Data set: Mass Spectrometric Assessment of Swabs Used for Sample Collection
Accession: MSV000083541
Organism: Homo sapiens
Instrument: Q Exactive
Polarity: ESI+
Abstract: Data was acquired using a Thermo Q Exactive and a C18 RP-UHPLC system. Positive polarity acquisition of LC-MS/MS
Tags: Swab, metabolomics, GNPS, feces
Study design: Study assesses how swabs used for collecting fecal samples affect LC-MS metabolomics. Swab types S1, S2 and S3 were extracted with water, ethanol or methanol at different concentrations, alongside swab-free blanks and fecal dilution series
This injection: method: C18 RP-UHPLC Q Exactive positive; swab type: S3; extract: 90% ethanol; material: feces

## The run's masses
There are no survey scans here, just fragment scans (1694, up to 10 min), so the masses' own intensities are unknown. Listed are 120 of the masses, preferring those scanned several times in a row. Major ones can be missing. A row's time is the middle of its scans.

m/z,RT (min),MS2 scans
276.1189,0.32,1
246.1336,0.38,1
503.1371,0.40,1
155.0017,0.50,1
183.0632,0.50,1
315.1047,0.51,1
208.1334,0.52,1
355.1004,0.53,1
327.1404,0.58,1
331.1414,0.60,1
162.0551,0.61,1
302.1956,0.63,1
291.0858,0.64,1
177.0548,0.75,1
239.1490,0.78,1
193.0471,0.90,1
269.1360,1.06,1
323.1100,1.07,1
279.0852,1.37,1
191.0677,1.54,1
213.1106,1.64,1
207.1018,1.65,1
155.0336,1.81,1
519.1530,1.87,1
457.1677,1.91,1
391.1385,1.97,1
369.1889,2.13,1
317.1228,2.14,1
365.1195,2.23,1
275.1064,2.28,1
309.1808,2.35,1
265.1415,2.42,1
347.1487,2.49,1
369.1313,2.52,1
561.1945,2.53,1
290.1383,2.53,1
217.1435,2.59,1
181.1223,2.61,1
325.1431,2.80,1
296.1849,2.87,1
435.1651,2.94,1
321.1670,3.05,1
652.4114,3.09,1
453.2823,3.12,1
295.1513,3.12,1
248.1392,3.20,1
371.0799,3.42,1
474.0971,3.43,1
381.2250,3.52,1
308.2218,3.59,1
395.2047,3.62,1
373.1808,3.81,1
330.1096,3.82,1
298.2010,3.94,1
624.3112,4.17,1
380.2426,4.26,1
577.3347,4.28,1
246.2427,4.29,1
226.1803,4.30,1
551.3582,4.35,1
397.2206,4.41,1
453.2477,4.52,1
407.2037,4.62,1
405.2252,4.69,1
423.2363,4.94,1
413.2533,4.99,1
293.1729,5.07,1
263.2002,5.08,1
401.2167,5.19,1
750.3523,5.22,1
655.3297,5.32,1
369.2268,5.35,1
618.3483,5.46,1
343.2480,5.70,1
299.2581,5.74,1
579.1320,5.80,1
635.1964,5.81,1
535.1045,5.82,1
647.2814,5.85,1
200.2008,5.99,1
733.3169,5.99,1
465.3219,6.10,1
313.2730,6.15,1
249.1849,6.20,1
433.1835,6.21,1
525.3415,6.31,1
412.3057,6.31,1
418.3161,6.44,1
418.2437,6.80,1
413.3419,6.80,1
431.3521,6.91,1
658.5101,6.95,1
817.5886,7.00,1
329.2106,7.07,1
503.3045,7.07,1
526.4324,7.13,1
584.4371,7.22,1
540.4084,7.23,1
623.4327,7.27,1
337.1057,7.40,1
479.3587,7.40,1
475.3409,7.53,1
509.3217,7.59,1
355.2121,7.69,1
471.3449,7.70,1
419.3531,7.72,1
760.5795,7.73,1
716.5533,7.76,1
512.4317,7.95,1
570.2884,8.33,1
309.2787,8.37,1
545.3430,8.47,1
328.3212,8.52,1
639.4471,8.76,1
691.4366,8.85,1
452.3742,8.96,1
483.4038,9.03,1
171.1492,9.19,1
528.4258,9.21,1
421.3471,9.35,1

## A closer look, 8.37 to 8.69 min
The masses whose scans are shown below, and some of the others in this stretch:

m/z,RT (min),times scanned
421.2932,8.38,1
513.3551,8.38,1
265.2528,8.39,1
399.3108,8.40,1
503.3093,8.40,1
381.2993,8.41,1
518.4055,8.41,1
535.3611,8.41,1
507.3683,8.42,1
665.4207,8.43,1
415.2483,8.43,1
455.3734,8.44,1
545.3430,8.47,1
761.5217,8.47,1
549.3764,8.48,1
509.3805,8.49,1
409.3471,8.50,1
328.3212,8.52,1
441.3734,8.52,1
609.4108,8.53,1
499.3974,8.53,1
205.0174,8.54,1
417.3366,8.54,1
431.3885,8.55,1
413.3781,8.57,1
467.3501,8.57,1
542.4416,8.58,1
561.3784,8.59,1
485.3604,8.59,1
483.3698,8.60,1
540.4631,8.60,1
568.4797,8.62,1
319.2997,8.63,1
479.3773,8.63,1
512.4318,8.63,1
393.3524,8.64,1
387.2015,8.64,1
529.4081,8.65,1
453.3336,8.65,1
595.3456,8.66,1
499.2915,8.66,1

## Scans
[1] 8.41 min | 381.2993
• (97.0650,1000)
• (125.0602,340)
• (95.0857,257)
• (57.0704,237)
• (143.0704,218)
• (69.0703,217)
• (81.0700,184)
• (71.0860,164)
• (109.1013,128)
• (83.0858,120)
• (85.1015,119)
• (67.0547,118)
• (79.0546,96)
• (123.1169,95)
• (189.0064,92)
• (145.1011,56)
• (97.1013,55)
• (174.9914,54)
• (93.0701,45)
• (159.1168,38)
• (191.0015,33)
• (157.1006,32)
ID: Composition C23H41O4+; not identified further.
Peak assignments:
m/z 57.0704 C4H9+
m/z 67.0547 C5H7+
m/z 69.0703 C5H9+
m/z 71.0860 C5H11+
m/z 79.0546 C6H7+
m/z 81.0700 C6H9+
m/z 83.0858 C6H11+
m/z 85.1015 C6H13+
m/z 93.0701 C7H9+
m/z 95.0857 C7H11+
m/z 97.0650 C6H9O+
m/z 97.1013 C7H13+
m/z 109.1013 C8H13+
m/z 123.1169 C9H15+
m/z 125.0602 C7H9O2+
m/z 143.0704 C7H11O3+
m/z 145.1011 C11H13+

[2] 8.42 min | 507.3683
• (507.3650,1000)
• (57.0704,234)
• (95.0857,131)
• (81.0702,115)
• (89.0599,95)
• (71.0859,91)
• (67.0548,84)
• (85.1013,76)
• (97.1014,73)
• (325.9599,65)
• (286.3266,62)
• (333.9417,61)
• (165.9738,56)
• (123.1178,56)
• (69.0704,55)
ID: Tentative formulas, best first: C30H51O6+, score 0.84. Assuming C30H51O6+: fragments: 123.1178 C9H15+, 97.1014 C7H13+, 95.0857 C7H11+, 85.1013 C6H13+, 81.0702 C6H9+, 71.0859 C5H11+, 69.0704 C5H9+, 67.0548 C5H7+, 57.0704 C4H9+.

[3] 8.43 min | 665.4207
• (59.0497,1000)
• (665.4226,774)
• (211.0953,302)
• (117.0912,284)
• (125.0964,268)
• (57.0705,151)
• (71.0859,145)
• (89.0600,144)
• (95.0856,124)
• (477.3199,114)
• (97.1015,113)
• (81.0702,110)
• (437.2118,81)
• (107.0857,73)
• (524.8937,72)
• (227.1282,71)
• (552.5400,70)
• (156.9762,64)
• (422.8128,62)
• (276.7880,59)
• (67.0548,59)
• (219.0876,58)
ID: Ion formula probably C35H62NaO10+.
Peak assignments:
m/z 57.0705 C4H9+
m/z 59.0497 C3H7O+
m/z 67.0548 C5H7+
m/z 71.0859 C5H11+
m/z 81.0702 C6H9+
m/z 95.0856 C7H11+
m/z 97.1015 C7H13+
m/z 107.0857 C8H11+
m/z 117.0912 C6H13O2+
m/z 211.0953 C9H16NaO4+
m/z 219.0876 C9H15O6+
m/z 227.1282 C12H19O4+
m/z 665.4226 C35H62NaO10+ (precursor)

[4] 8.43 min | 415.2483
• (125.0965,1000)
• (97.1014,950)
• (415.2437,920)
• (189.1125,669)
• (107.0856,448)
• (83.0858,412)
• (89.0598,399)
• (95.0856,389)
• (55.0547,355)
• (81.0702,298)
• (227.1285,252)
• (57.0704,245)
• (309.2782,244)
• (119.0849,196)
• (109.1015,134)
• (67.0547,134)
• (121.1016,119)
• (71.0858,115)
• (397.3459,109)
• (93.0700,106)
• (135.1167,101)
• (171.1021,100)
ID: Tentative formulas, best first: C25H35O5+, score 0.89. Assuming C25H35O5+: fragments: 227.1285 C12H19O4+, 189.1125 C9H17O4+, 171.1021 C9H15O3+, 135.1167 C10H15+, 119.0849 C9H11+, 109.1015 C8H13+, 107.0856 C8H11+, 97.1014 C7H13+, 95.0856 C7H11+, 93.0700 C7H9+, 83.0858 C6H11+, 81.0702 C6H9+, 71.0858 C5H11+, 67.0547 C5H7+, 57.0704 C4H9+, 55.0547 C4H7+.

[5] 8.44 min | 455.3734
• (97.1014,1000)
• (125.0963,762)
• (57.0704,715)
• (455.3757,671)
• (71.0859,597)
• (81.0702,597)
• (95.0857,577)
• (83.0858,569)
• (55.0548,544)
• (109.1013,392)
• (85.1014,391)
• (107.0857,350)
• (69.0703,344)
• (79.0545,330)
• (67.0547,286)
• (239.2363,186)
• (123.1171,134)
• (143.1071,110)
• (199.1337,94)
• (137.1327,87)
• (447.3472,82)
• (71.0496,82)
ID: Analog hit: MG 24:1 | [M+H]+ | delta +13.9793 | +O -H2. Ion C27H51O5+, neutral C27H50O5. The link is tentative.
Peak assignments:
m/z 55.0548 C4H7+
m/z 57.0704 C4H9+
m/z 67.0547 C5H7+
m/z 69.0703 C5H9+
m/z 71.0496 C4H7O+
m/z 71.0859 C5H11+
m/z 79.0545 C6H7+
m/z 81.0702 C6H9+
m/z 83.0858 C6H11+
m/z 85.1014 C6H13+
m/z 95.0857 C7H11+
m/z 97.1014 C7H13+
m/z 107.0857 C8H11+
m/z 109.1013 C8H13+
m/z 123.1171 C9H15+
m/z 137.1327 C10H17+
m/z 455.3757 C27H51O5+ (precursor)

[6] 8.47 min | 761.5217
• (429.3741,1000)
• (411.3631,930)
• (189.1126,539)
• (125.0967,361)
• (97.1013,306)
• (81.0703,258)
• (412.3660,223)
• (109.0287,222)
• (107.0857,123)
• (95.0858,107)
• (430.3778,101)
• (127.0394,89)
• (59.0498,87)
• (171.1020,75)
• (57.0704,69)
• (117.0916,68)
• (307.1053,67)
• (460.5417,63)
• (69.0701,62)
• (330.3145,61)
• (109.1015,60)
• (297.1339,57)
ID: Ion formula probably C44H73O10+.
Peak assignments:
m/z 57.0704 C4H9+
m/z 59.0498 C3H7O+
m/z 69.0701 C5H9+
m/z 81.0703 C6H9+
m/z 95.0858 C7H11+
m/z 97.1013 C7H13+
m/z 107.0857 C8H11+
m/z 109.0287 C6H5O2+
m/z 109.1015 C8H13+
m/z 117.0916 C6H13O2+
m/z 127.0394 C6H7O3+
m/z 171.1020 C9H15O3+
m/z 189.1126 C9H17O4+
m/z 297.1339 C15H21O6+
m/z 411.3631 C29H47O+
m/z 429.3741 C29H49O2+

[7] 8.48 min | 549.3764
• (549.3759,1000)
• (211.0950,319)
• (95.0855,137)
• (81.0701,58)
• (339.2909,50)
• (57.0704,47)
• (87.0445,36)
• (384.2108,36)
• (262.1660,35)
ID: Ion formula probably C30H54NaO7+.
Peak assignments:
m/z 57.0704 C4H9+
m/z 81.0701 C6H9+
m/z 87.0445 C4H7O2+
m/z 95.0855 C7H11+
m/z 211.0950 C9H16NaO4+
m/z 339.2909 C21H39O3+
m/z 549.3759 C30H54NaO7+ (precursor)

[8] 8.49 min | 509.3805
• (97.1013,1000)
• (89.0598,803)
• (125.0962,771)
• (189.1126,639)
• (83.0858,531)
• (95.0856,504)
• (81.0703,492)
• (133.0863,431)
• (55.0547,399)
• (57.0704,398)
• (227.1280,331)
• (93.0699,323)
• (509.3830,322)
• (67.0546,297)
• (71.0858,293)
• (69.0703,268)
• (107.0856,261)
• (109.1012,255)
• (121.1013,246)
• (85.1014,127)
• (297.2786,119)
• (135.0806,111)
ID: Ion formula probably C30H53O6+.
Peak assignments:
m/z 55.0547 C4H7+
m/z 57.0704 C4H9+
m/z 67.0546 C5H7+
m/z 69.0703 C5H9+
m/z 71.0858 C5H11+
m/z 81.0703 C6H9+
m/z 83.0858 C6H11+
m/z 85.1014 C6H13+
m/z 93.0699 C7H9+
m/z 95.0856 C7H11+
m/z 97.1013 C7H13+
m/z 107.0856 C8H11+
m/z 109.1012 C8H13+
m/z 135.0806 C9H11O+
m/z 189.1126 C9H17O4+
m/z 227.1280 C12H19O4+
m/z 297.2786 C19H37O2+
m/z 509.3830 C30H53O6+ (precursor)

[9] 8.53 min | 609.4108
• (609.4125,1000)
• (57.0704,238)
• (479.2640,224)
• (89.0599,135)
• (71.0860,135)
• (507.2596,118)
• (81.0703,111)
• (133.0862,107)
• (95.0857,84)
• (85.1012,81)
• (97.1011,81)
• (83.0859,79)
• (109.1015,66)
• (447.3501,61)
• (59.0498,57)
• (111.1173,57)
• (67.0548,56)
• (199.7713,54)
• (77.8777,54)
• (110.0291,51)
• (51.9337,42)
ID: By mass alone: 133.0862 C6H13O3+, 111.1173 C8H15+, 109.1015 C8H13+, 97.1011 C7H13+, 95.0857 C7H11+, 89.0599 C4H9O2+, 85.1012 C6H13+, 83.0859 C6H11+, 81.0703 C6H9+, 71.0860 C5H11+, 67.0548 C5H7+, 59.0498 C3H7O+, 57.0704 C4H9+. Tentative formulas, best first: C33H57N2O8+, score 0.33.

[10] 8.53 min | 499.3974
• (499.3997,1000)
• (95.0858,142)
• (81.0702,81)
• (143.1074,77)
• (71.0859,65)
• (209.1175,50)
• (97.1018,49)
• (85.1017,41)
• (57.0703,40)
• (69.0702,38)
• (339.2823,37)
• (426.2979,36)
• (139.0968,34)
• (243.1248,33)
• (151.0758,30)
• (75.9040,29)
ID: By mass alone: 143.1074 C8H15O2+, 97.1018 C7H13+, 95.0858 C7H11+, 85.1017 C6H13+, 81.0702 C6H9+, 71.0859 C5H11+, 69.0702 C5H9+, 57.0703 C4H9+. Tentative formulas, best first: C29H55O6+, score 0.31.

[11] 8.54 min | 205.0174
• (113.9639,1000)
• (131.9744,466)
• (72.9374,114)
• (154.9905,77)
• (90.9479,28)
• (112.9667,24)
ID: Likely inorganic or metal-containing ion.

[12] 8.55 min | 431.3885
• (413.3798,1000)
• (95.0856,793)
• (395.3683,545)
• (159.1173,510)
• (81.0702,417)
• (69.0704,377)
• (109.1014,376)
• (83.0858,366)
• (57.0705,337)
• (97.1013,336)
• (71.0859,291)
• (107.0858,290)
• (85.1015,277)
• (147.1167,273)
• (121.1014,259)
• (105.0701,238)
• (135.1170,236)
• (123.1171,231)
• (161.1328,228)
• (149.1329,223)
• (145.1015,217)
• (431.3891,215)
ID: Likely formula C29H50O2 ([M+H]+, ion C29H51O2+). Class: Steroids and steroid derivatives.
Peak assignments:
m/z 57.0705 C4H9+
m/z 69.0704 C5H9+
m/z 71.0859 C5H11+
m/z 81.0702 C6H9+
m/z 83.0858 C6H11+
m/z 85.1015 C6H13+
m/z 95.0856 C7H11+
m/z 97.1013 C7H13+
m/z 105.0701 C8H9+
m/z 107.0858 C8H11+
m/z 109.1014 C8H13+
m/z 123.1171 C9H15+
m/z 135.1170 C10H15+
m/z 145.1015 C11H13+
m/z 147.1167 C11H15+
m/z 149.1329 C11H17+
m/z 159.1173 C12H15+
m/z 161.1328 C12H17+
m/z 395.3683 C29H47+ loss of 2 H2O
m/z 413.3798 C29H49O+ loss of H2O
m/z 431.3891 C29H51O2+ (precursor)
Ranked candidates for C29H50O2 [M+H]+:
Stigmast-4-ene-3,6-diol, CCC(CCC(C)C1CCC2C3CC(O)C4=CC(O)CCC4(C)C3CCC12C)C(C)C: 0.19
CCC(CCC(C)C1CCC2C3CC4OC45CC(O)CCC5(C)C3CCC12C)C(C)C: 0.04
24-Ethylcholest-14-ene-3,16-diol, CCC(CCC(C)C1C(O)C=C2C3CCC4CC(O)CCC4(C)C3CCC21C)C(C)C: 0.04
not listed: 0.73

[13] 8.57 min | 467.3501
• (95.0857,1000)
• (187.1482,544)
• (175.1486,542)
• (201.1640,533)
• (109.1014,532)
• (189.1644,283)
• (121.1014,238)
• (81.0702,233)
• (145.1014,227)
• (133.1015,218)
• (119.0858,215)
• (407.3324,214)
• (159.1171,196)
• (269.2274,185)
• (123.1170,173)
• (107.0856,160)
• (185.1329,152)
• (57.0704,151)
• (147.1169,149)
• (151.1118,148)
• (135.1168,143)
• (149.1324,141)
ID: Composition C31H47O3+; not identified further. Class: Prenol lipids.
Peak assignments:
m/z 57.0704 C4H9+
m/z 81.0702 C6H9+
m/z 95.0857 C7H11+
m/z 107.0856 C8H11+
m/z 109.1014 C8H13+
m/z 119.0858 C9H11+
m/z 123.1170 C9H15+
m/z 133.1015 C10H13+
m/z 135.1168 C10H15+
m/z 145.1014 C11H13+
m/z 147.1169 C11H15+
m/z 149.1324 C11H17+
m/z 151.1118 C10H15O+
m/z 159.1171 C12H15+
m/z 175.1486 C13H19+
m/z 185.1329 C14H17+
m/z 187.1482 C14H19+
m/z 189.1644 C14H21+
m/z 201.1640 C15H21+
m/z 269.2274 C20H29+ loss of C11H18O3
m/z 407.3324 C29H43O+ loss of C2H4O2

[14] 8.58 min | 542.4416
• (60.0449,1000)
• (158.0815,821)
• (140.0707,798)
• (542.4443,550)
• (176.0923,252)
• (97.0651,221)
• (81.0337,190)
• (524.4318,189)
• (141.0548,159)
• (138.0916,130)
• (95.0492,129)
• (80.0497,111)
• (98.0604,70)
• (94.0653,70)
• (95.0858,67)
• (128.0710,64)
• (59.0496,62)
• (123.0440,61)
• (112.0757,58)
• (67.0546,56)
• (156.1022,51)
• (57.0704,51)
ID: Ion formula probably C31H60NO6+.
Peak assignments:
m/z 57.0704 C4H9+
m/z 59.0496 C3H7O+
m/z 60.0449 C2H6NO+
m/z 67.0546 C5H7+
m/z 80.0497 C5H6N+
m/z 81.0337 C5H5O+
m/z 94.0653 C6H8N+
m/z 95.0492 C6H7O+
m/z 95.0858 C7H11+
m/z 97.0651 C6H9O+
m/z 98.0604 C5H8NO+
m/z 112.0757 C6H10NO+
m/z 123.0440 C7H7O2+
m/z 128.0710 C6H10NO2+
m/z 138.0916 C8H12NO+
m/z 140.0707 C7H10NO2+
m/z 141.0548 C7H9O3+
m/z 156.1022 C8H14NO2+
m/z 158.0815 C7H12NO3+
m/z 176.0923 C7H14NO4+
m/z 524.4318 C31H58NO5+ loss of H2O
m/z 542.4443 C31H60NO6+ (precursor)

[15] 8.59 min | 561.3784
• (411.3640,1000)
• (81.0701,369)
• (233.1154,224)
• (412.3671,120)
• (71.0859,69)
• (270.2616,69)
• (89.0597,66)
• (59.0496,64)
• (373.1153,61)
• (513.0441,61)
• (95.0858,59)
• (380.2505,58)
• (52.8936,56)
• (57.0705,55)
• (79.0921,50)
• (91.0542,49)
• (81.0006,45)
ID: Ion formula probably C33H53O7+.
Peak assignments:
m/z 57.0705 C4H9+
m/z 59.0496 C3H7O+
m/z 71.0859 C5H11+
m/z 81.0701 C6H9+
m/z 91.0542 C7H7+
m/z 95.0858 C7H11+
m/z 411.3640 C29H47O+ loss of C4H6O6
Ranked candidates for C33H52O7 [M+H]+:
CCC(CCC(C)C1CCC2C3C(=O)C=C4CC(OC(=O)C(O)C(O)C(=O)O)CCC4(C)C3CCC12C)C(C)C (in silico): 0.13
not listed: 0.87

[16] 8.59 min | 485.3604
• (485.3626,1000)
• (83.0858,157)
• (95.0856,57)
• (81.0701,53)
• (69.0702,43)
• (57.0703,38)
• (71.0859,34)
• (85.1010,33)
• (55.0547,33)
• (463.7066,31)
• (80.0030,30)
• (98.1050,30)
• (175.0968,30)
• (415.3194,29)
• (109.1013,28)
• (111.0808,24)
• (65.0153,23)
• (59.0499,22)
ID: Likely formula C29H50O4 ([M+Na]+, ion C29H50NaO4+). This ion alone may not settle the call.
Peak assignments:
m/z 55.0547 C4H7+
m/z 57.0703 C4H9+
m/z 59.0499 C3H7O+
m/z 69.0702 C5H9+
m/z 71.0859 C5H11+
m/z 81.0701 C6H9+
m/z 83.0858 C6H11+
m/z 85.1010 C6H13+
m/z 95.0856 C7H11+
m/z 109.1013 C8H13+
m/z 111.0808 C7H11O+
m/z 175.0968 C8H15O4+
m/z 485.3626 C29H50NaO4+ (precursor)

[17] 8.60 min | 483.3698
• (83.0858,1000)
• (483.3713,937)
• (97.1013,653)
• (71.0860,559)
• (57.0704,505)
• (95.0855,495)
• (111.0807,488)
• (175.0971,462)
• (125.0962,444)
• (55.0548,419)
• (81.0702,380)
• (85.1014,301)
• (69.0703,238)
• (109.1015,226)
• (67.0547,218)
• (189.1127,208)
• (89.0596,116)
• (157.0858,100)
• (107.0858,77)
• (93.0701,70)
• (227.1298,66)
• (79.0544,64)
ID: Ion formula probably C28H51O6+. Possibly formed in the source.
Peak assignments:
m/z 55.0548 C4H7+
m/z 57.0704 C4H9+
m/z 67.0547 C5H7+
m/z 69.0703 C5H9+
m/z 71.0860 C5H11+
m/z 79.0544 C6H7+
m/z 81.0702 C6H9+
m/z 83.0858 C6H11+
m/z 85.1014 C6H13+
m/z 93.0701 C7H9+
m/z 95.0855 C7H11+
m/z 97.1013 C7H13+
m/z 107.0858 C8H11+
m/z 109.1015 C8H13+
m/z 111.0807 C7H11O+
m/z 157.0858 C8H13O3+
m/z 175.0971 C8H15O4+
m/z 189.1127 C9H17O4+
m/z 483.3713 C28H51O6+ (precursor)

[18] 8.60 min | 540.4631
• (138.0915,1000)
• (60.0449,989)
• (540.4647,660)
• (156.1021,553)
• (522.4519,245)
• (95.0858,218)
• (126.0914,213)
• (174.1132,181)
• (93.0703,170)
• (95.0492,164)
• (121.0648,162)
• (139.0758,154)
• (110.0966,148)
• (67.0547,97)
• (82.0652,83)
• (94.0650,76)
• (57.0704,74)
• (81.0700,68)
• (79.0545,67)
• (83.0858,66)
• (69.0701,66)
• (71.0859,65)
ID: Ion C32H62NO5+; neutral C32H61NO5, RDBE 3; structure open.
Peak assignments:
m/z 57.0704 C4H9+
m/z 60.0449 C2H6NO+
m/z 67.0547 C5H7+
m/z 69.0701 C5H9+
m/z 71.0859 C5H11+
m/z 79.0545 C6H7+
m/z 81.0700 C6H9+
m/z 82.0652 C5H8N+
m/z 83.0858 C6H11+
m/z 93.0703 C7H9+
m/z 94.0650 C6H8N+
m/z 95.0492 C6H7O+
m/z 95.0858 C7H11+
m/z 110.0966 C7H12N+
m/z 121.0648 C8H9O+
m/z 126.0914 C7H12NO+
m/z 138.0915 C8H12NO+
m/z 139.0758 C8H11O2+
m/z 156.1021 C8H14NO2+
m/z 174.1132 C8H16NO3+
m/z 522.4519 C32H60NO4+ loss of H2O
m/z 540.4647 C32H62NO5+ (precursor)

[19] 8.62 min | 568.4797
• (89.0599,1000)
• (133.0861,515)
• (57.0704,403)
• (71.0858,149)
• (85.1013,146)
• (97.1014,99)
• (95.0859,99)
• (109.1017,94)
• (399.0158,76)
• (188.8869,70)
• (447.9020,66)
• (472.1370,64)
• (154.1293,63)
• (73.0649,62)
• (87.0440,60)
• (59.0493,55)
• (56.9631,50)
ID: Tentatively CCCCCCCCCCCCCCCCOCCOCCOCCOCCOCCOCCOCCO or a related isomer (C30H62O8, [M+NH4]+). Class: Organooxygen compounds.
Peak assignments:
m/z 57.0704 C4H9+
m/z 59.0493 C3H7O+
m/z 71.0858 C5H11+
m/z 73.0649 C4H9O+
m/z 85.1013 C6H13+
m/z 87.0440 C4H7O2+
m/z 95.0859 C7H11+
m/z 97.1014 C7H13+
m/z 109.1017 C8H13+

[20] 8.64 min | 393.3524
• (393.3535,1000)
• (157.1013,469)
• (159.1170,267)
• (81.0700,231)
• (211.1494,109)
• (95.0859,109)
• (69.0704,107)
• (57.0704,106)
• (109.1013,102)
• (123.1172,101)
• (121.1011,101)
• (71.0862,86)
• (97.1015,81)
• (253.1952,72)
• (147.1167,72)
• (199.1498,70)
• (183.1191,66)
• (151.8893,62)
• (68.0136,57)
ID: Likely formula C29H48O2 ([M+H-2H2O]+, ion C29H45+). A better scan would help confirm this.
Peak assignments:
m/z 57.0704 C4H9+
m/z 69.0704 C5H9+
m/z 71.0862 C5H11+
m/z 81.0700 C6H9+
m/z 95.0859 C7H11+
m/z 97.1015 C7H13+
m/z 109.1013 C8H13+
m/z 123.1172 C9H15+
m/z 147.1167 C11H15+
m/z 157.1013 C12H13+
m/z 159.1170 C12H15+
m/z 211.1494 C16H19+ loss of C13H26
m/z 253.1952 C19H25+ loss of C10H20
m/z 393.3535 C29H45+ (precursor)

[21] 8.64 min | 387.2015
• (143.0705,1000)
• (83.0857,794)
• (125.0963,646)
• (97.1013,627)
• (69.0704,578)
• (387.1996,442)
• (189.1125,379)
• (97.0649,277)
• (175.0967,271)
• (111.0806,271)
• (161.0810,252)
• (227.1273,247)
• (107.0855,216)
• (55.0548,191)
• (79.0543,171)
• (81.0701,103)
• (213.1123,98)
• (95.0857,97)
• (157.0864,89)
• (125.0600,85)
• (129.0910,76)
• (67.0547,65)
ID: Likely formula C19H30O8 ([M+H]+, ion C19H31O8+).
Peak assignments:
m/z 55.0548 C4H7+
m/z 67.0547 C5H7+
m/z 69.0704 C5H9+
m/z 79.0543 C6H7+
m/z 81.0701 C6H9+
m/z 83.0857 C6H11+
m/z 95.0857 C7H11+
m/z 97.0649 C6H9O+
m/z 97.1013 C7H13+
m/z 107.0855 C8H11+
m/z 111.0806 C7H11O+
m/z 125.0600 C7H9O2+
m/z 129.0910 C7H13O2+
m/z 143.0705 C7H11O3+
m/z 157.0864 C8H13O3+
m/z 161.0810 C7H13O4+
m/z 175.0967 C8H15O4+
m/z 189.1125 C9H17O4+ loss of C10H14O4
m/z 213.1123 C11H17O4+ loss of C8H14O4
m/z 227.1273 C12H19O4+ loss of C7H12O4
m/z 387.1996 C19H31O8+ (precursor)

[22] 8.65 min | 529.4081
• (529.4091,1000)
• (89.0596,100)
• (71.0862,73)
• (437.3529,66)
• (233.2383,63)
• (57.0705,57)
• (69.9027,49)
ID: Likely formula C28H58O7 ([M+Na]+, ion C28H58NaO7+). Class: Organooxygen compounds. This ion alone may not settle the call.
Peak assignments:
m/z 57.0705 C4H9+
m/z 71.0862 C5H11+
m/z 529.4091 C28H58NaO7+ (precursor)

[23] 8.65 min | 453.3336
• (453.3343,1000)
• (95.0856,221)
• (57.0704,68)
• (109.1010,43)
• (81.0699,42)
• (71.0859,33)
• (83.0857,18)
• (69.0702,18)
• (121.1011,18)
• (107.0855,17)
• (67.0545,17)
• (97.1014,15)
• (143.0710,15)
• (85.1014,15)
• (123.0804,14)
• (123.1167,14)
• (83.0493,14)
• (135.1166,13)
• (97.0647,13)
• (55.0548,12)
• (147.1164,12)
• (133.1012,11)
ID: By mass alone: 147.1164 C11H15+, 143.0710 C7H11O3+, 135.1166 C10H15+, 123.1167 C9H15+, 109.1010 C8H13+, 107.0855 C8H11+, 97.1014 C7H13+, 95.0856 C7H11+, 85.1014 C6H13+, 83.0857 C6H11+, 83.0493 C5H7O+, 81.0699 C6H9+, 71.0859 C5H11+, 69.0702 C5H9+, 67.0545 C5H7+, 57.0704 C4H9+, 55.0548 C4H7+. Tentative formulas, best first: C23H50O6P+, score 0.34; C25H45N2O5+, score 0.24.

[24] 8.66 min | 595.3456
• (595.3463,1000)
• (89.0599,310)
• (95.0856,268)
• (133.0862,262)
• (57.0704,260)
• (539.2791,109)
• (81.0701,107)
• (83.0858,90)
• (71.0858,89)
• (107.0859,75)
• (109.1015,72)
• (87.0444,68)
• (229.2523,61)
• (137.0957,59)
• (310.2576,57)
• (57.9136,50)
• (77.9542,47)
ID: By mass alone: 133.0862 C6H13O3+, 109.1015 C8H13+, 107.0859 C8H11+, 95.0856 C7H11+, 89.0599 C4H9O2+, 87.0444 C4H7O2+, 83.0858 C6H11+, 81.0701 C6H9+, 71.0858 C5H11+, 57.0704 C4H9+. Tentative formulas, best first: C30H52NaO10+, score 0.47; C32H51O10+, score 0.15.

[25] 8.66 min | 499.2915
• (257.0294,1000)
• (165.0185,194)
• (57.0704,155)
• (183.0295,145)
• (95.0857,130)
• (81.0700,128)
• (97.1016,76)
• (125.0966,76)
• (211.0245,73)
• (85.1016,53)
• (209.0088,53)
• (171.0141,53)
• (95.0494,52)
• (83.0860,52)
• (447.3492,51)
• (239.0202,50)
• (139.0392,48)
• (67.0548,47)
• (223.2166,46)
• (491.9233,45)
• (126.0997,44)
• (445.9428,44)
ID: By mass alone: 97.1016 C7H13+, 95.0857 C7H11+, 95.0494 C6H7O+, 85.1016 C6H13+, 83.0860 C6H11+, 81.0700 C6H9+, 57.0704 C4H9+. Tentative formulas, best first: C26H43O9+, score 0.31.

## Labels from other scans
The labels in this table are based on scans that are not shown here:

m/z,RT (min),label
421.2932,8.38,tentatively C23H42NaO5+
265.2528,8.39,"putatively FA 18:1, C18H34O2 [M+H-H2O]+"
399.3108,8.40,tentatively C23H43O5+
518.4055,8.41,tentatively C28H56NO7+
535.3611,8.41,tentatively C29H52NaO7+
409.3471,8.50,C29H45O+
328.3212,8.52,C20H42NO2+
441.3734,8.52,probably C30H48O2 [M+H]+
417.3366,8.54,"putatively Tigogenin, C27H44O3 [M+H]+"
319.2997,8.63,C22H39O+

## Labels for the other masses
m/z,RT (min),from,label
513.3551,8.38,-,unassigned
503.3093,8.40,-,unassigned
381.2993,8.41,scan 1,C23H41O4+
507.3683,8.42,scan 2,unassigned
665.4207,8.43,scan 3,tentatively C35H62NaO10+
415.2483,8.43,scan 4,unassigned
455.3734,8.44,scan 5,probably C27H50O5 [M+H]+
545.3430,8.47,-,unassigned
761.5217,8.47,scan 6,tentatively C44H73O10+
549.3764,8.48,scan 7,tentatively C30H54NaO7+
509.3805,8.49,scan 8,tentatively C30H53O6+
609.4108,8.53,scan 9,unassigned
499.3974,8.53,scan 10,unassigned
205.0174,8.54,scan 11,probably an inorganic or metal-containing ion
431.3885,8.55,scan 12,probably C29H50O2 [M+H]+
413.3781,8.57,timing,probably [M+H-H2O]+ of the molecule that gives 431.3885 (C29H50O2)
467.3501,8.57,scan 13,C31H47O3+
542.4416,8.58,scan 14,tentatively C31H60NO6+
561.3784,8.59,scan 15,tentatively C33H53O7+
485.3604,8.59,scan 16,probably C29H50O4 [M+Na]+
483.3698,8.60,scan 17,tentatively C28H51O6+
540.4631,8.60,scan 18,C32H62NO5+
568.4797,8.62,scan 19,"tentatively CCCCCCCCCCCCCCCCOCCOCCOCCOCCOCCOCCOCCO or an isomer, C30H62O8 [M+NH4]+, usually a lab contaminant"
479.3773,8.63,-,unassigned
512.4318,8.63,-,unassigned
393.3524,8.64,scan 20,probably C29H48O2 [M+H-2H2O]+
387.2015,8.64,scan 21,probably C19H30O8 [M+H]+
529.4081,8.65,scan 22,probably C28H58O7 [M+Na]+
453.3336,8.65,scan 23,unassigned
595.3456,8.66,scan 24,unassigned
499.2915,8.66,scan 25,unassigned

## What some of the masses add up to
- At 8.55 min, 2 masses probably come from one molecule, C29H50O2: 431.3885 [M+H]+ and 413.3781 [M+H-H2O]+.